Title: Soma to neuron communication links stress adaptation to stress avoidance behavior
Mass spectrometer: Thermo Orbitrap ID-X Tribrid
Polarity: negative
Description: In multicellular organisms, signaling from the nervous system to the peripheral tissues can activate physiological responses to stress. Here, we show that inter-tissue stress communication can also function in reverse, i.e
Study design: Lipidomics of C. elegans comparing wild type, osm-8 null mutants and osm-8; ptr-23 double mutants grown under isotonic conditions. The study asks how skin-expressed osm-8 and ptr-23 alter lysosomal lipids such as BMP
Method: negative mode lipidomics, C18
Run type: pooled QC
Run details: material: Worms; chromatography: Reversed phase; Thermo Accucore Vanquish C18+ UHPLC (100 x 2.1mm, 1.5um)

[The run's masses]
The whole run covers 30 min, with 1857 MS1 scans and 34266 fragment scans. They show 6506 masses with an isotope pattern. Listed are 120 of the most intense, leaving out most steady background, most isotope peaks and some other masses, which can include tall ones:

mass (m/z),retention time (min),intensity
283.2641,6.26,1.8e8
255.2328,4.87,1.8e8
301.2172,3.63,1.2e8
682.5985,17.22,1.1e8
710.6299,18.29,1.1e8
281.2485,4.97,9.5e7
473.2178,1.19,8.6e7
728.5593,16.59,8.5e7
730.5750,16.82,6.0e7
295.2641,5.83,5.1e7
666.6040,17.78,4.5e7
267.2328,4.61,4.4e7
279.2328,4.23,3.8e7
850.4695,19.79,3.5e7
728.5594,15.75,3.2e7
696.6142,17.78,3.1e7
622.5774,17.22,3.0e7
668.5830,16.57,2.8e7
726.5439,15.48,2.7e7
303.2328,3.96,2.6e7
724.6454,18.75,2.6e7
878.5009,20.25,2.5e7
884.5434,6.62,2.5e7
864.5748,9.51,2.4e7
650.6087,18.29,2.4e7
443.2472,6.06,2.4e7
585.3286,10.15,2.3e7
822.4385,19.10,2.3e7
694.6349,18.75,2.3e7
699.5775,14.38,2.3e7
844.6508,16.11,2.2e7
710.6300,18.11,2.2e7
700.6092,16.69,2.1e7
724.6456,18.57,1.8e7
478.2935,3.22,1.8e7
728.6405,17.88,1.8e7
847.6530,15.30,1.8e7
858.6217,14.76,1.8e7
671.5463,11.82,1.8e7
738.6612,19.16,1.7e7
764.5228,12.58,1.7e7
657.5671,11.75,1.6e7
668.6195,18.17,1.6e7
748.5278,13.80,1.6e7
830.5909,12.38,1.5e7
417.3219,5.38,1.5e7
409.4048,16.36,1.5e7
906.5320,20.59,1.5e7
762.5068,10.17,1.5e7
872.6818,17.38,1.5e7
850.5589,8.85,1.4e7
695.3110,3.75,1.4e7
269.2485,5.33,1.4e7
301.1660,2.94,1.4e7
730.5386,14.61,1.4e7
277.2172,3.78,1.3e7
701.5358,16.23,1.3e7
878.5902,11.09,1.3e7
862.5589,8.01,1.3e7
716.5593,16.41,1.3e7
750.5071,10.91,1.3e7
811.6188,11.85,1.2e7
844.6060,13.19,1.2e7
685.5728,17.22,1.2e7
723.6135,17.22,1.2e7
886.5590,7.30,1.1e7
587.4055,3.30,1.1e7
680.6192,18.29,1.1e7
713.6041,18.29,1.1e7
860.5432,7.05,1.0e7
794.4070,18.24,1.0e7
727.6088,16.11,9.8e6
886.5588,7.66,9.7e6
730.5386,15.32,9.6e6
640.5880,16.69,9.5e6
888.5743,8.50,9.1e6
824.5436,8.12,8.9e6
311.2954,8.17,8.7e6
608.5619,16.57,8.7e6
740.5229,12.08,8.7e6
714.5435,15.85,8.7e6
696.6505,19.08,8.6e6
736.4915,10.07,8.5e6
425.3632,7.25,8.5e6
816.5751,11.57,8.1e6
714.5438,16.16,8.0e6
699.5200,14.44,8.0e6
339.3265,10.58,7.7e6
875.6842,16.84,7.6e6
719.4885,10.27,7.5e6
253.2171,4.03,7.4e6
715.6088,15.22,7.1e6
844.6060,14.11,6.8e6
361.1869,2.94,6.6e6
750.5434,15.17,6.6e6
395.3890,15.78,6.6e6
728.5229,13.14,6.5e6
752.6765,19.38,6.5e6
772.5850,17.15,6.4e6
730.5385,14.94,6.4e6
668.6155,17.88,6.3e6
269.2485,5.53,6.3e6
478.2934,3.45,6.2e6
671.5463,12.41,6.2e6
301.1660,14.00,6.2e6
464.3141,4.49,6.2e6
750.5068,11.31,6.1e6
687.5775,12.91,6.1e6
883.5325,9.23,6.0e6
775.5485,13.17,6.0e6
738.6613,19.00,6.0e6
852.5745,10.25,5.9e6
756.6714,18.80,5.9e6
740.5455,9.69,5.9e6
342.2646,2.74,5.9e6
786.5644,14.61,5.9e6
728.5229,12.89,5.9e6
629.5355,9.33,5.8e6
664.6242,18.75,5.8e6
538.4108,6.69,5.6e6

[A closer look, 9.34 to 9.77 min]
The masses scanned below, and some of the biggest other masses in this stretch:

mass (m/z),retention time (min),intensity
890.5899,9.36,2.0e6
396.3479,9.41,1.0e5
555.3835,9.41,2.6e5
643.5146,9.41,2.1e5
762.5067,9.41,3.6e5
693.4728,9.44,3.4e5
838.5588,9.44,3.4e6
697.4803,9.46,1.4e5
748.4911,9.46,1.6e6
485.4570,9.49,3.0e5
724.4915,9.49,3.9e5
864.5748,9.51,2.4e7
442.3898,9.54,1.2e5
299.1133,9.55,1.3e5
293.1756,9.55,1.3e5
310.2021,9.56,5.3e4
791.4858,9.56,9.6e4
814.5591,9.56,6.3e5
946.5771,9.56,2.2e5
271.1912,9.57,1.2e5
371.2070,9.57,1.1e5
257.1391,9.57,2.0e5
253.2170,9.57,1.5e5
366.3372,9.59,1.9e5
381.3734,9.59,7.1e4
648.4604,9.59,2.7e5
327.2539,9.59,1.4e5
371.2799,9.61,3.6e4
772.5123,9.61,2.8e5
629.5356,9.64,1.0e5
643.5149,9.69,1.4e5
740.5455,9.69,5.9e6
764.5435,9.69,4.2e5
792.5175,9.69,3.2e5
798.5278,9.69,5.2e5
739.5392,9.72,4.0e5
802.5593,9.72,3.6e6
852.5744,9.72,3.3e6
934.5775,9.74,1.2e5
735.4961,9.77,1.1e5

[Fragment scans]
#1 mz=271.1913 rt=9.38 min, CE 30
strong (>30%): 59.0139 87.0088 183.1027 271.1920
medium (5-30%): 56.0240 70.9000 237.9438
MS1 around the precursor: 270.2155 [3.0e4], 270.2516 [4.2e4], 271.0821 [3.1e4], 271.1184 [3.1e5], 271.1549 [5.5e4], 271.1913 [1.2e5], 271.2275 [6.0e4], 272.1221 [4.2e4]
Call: Composition C15H27O4-; not identified further. Estimated probability 0.99.
Assigned peaks:
  59.0139: C2H3O2-
  87.0088: C3H3O3-
  183.1027: C10H15O3- loss of C5H12O
  271.1920: C15H27O4- (precursor)

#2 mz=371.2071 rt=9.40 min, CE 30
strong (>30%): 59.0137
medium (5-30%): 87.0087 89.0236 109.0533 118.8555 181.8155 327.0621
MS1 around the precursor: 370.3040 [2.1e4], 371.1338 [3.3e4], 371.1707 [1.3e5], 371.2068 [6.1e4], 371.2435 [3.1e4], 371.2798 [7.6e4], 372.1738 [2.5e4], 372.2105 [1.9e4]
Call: Composition C19H31O7-; not identified further. Estimated probability 0.93.
Assigned peaks:
  59.0137: C2H3O2-
  87.0087: C3H3O3-
  89.0236: C3H5O3-

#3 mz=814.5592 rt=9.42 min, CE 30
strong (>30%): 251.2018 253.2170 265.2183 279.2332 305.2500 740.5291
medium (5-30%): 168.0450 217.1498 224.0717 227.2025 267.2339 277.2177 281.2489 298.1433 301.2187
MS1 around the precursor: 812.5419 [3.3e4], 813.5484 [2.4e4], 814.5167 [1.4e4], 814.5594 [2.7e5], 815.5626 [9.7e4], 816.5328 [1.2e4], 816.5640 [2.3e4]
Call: [M+CH3COO]- of PC 34:3, C42H78NO8P. Estimated probability 0.96.
Assigned peaks:
  168.0450: C11H6NO-
  224.0717: C14H10NO2-
  227.2025: C14H27O2-
  251.2018: C16H27O2-
  253.2170: C16H29O2-
  267.2339: C17H31O2-
  277.2177: C18H29O2-
  279.2332: C18H31O2-
  281.2489: C18H33O2-
  298.1433: C11H25NO6P-

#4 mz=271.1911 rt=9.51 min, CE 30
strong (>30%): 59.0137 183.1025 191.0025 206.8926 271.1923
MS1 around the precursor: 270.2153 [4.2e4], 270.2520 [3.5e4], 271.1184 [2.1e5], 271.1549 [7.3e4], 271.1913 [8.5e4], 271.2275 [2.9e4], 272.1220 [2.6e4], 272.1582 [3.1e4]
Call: Composition C15H27O4-; not identified further. Estimated probability 0.92.
Assigned peaks:
  59.0137: C2H3O2-
  183.1025: C10H15O3- loss of C5H12O
  271.1923: C15H27O4- (precursor)

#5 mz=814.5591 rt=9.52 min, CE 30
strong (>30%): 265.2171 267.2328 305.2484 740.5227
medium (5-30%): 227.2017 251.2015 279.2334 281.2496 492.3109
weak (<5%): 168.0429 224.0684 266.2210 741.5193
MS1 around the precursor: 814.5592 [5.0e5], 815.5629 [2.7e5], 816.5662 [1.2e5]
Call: phosphatidylcholine; PC 34:3; C42H78NO8P; [M+CH3COO]-.
Assigned peaks:
  168.0429: C4H11NO4P-
  224.0684: C7H15NO5P-
  227.2017: C14H27O2-
  251.2015: C16H27O2-
  265.2171: C17H29O2-
  267.2328: C17H31O2-
  279.2334: C18H31O2-
  305.2484: C20H33O2-
  492.3109: C24H47NO7P-
  740.5227: C41H75NO8P- loss of C3H6O2

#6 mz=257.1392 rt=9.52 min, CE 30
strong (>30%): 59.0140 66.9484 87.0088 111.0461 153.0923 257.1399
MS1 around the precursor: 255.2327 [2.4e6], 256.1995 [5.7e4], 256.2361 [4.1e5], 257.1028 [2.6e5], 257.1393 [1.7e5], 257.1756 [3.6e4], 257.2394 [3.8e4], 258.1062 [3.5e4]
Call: Composition C13H21O5-; not identified further. Estimated probability 0.95.
Assigned peaks:
  59.0140: C2H3O2-
  87.0088: C3H3O3-
  153.0923: C9H13O2-
  257.1399: C13H21O5- (precursor)

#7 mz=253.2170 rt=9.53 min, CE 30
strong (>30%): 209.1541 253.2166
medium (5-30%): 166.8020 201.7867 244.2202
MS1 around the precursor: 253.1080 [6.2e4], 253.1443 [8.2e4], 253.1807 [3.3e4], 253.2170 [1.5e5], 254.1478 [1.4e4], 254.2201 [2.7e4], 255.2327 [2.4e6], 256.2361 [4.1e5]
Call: Composition C16H29O2-; not identified further. Possibly formed in the source. Estimated probability 1.00.
Assigned peaks:
  209.1541: C13H21O2- loss of C3H8
  253.2166: C16H29O2- (precursor)

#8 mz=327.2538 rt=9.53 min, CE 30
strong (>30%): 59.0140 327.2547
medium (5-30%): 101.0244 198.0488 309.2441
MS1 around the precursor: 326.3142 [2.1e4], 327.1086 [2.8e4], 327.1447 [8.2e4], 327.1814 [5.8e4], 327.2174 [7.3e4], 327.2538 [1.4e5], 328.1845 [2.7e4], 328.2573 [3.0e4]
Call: Composition C19H35O4-; not identified further. Estimated probability 0.99.
Assigned peaks:
  59.0140: C2H3O2-
  101.0244: C4H5O3-
  309.2441: C19H33O3- loss of H2O
  327.2547: C19H35O4- (precursor)

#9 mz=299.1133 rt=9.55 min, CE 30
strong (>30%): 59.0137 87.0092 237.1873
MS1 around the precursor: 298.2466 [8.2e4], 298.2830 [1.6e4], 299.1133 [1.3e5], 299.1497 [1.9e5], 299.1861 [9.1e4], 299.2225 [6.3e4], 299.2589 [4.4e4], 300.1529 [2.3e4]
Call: Composition C14H19O7-; not identified further. Estimated probability 0.95.
Assigned peaks:
  59.0137: C2H3O2-
  87.0092: C3H3O3-

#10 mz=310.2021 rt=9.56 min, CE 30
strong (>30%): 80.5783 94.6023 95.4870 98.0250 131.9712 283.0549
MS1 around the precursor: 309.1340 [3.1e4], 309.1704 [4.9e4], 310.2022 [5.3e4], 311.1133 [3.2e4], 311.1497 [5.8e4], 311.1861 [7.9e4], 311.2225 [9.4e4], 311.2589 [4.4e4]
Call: Best ion formula, uncertain: C17H28NO4-. Some main peaks are unassigned, so the spectrum may be mixed.

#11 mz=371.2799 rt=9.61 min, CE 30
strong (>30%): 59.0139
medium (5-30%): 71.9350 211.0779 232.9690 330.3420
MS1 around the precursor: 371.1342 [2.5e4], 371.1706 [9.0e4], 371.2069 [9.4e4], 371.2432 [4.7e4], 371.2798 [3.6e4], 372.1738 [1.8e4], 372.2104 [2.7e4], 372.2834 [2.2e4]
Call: Unassigned. The spectrum may be mixed.

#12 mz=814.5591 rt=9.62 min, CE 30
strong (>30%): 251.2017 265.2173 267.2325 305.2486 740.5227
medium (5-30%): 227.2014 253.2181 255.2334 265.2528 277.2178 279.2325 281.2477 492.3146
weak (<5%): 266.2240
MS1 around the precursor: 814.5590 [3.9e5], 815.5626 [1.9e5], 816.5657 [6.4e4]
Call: phosphatidylcholine; PC 34:3; C42H78NO8P; [M+CH3COO]-. Only the total of carbons and double bonds is known.
Assigned peaks:
  227.2014: C14H27O2-
  251.2017: C16H27O2-
  253.2181: C16H29O2-
  255.2334: C16H31O2-
  265.2173: C17H29O2-
  265.2528: C18H33O-
  267.2325: C17H31O2-
  277.2178: C18H29O2-
  279.2325: C18H31O2-
  281.2477: C18H33O2-
  305.2486: C20H33O2-
  740.5227: C41H75NO8P- loss of C3H6O2

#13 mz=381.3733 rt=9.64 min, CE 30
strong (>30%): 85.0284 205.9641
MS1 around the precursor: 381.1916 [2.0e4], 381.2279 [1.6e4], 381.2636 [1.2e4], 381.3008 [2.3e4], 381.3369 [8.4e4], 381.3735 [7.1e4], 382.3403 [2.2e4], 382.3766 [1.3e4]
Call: Best ion formula, uncertain: C25H49O2-. Possibly formed in the source. The spectrum may be mixed.

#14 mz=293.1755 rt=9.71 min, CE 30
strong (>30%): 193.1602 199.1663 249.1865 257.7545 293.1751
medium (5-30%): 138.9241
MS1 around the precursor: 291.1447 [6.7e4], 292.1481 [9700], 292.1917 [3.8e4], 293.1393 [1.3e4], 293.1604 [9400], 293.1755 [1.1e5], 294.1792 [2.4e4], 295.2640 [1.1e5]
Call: Ion C17H25O4-, likely [M-H]- of C17H26O4; structure open. Estimated probability 0.74.
Assigned peaks:
  193.1602: C13H21O-
  249.1865: C16H25O2- loss of CO2
  293.1751: C17H25O4- (precursor)

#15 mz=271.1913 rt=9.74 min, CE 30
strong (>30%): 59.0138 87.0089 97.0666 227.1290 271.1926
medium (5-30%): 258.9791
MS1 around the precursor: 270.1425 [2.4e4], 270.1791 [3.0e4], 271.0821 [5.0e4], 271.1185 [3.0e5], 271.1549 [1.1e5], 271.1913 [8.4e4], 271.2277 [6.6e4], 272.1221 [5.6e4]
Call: Composition C15H27O4-; not identified further. Estimated probability 0.97.
Assigned peaks:
  59.0138: C2H3O2-
  87.0089: C3H3O3-
  97.0666: C6H9O-
  227.1290: C12H19O4- loss of C3H8
  271.1926: C15H27O4- (precursor)

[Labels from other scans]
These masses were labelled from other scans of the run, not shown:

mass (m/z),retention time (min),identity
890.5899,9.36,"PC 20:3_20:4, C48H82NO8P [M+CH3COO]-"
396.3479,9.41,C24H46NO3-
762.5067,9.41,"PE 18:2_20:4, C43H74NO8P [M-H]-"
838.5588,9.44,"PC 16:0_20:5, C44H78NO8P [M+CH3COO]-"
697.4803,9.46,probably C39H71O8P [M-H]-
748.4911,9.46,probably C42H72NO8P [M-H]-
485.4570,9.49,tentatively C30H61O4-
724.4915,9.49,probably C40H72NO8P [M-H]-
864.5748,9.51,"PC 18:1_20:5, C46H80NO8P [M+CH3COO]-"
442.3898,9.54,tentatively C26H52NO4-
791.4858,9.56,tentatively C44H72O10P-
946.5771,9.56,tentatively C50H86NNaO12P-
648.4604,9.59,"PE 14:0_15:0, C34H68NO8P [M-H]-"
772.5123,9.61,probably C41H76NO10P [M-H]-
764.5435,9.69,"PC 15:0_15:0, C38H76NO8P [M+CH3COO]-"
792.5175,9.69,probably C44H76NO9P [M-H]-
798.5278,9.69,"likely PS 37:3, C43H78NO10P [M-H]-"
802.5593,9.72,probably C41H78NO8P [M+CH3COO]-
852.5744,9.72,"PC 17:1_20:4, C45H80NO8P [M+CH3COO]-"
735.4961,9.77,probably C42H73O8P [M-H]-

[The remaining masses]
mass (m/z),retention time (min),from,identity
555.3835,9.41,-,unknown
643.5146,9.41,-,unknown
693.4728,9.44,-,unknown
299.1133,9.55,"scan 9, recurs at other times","C14H19O7- (perhaps background, or a peak's tail)"
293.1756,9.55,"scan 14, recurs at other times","probably C17H26O4 [M-H]- (perhaps background, or a peak's tail)"
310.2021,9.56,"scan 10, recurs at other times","tentatively C17H28NO4- (the spectrum may be mixed) (perhaps background, or a peak's tail)"
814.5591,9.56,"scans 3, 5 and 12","PC 34:3, C42H78NO8P [M+CH3COO]-"
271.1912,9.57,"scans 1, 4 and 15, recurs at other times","C15H27O4- (perhaps background, or a peak's tail)"
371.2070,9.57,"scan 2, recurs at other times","C19H31O7- (perhaps background, or a peak's tail)"
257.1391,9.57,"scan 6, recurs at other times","C13H21O5- (perhaps background, or a peak's tail)"
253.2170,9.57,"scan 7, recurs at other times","C16H29O2- (perhaps background, or a peak's tail)"
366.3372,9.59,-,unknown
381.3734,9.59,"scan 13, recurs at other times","tentatively C25H49O2- (the spectrum may be mixed) (perhaps background, or a peak's tail)"
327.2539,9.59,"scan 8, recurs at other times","C19H35O4- (perhaps background, or a peak's tail)"
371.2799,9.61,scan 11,unknown
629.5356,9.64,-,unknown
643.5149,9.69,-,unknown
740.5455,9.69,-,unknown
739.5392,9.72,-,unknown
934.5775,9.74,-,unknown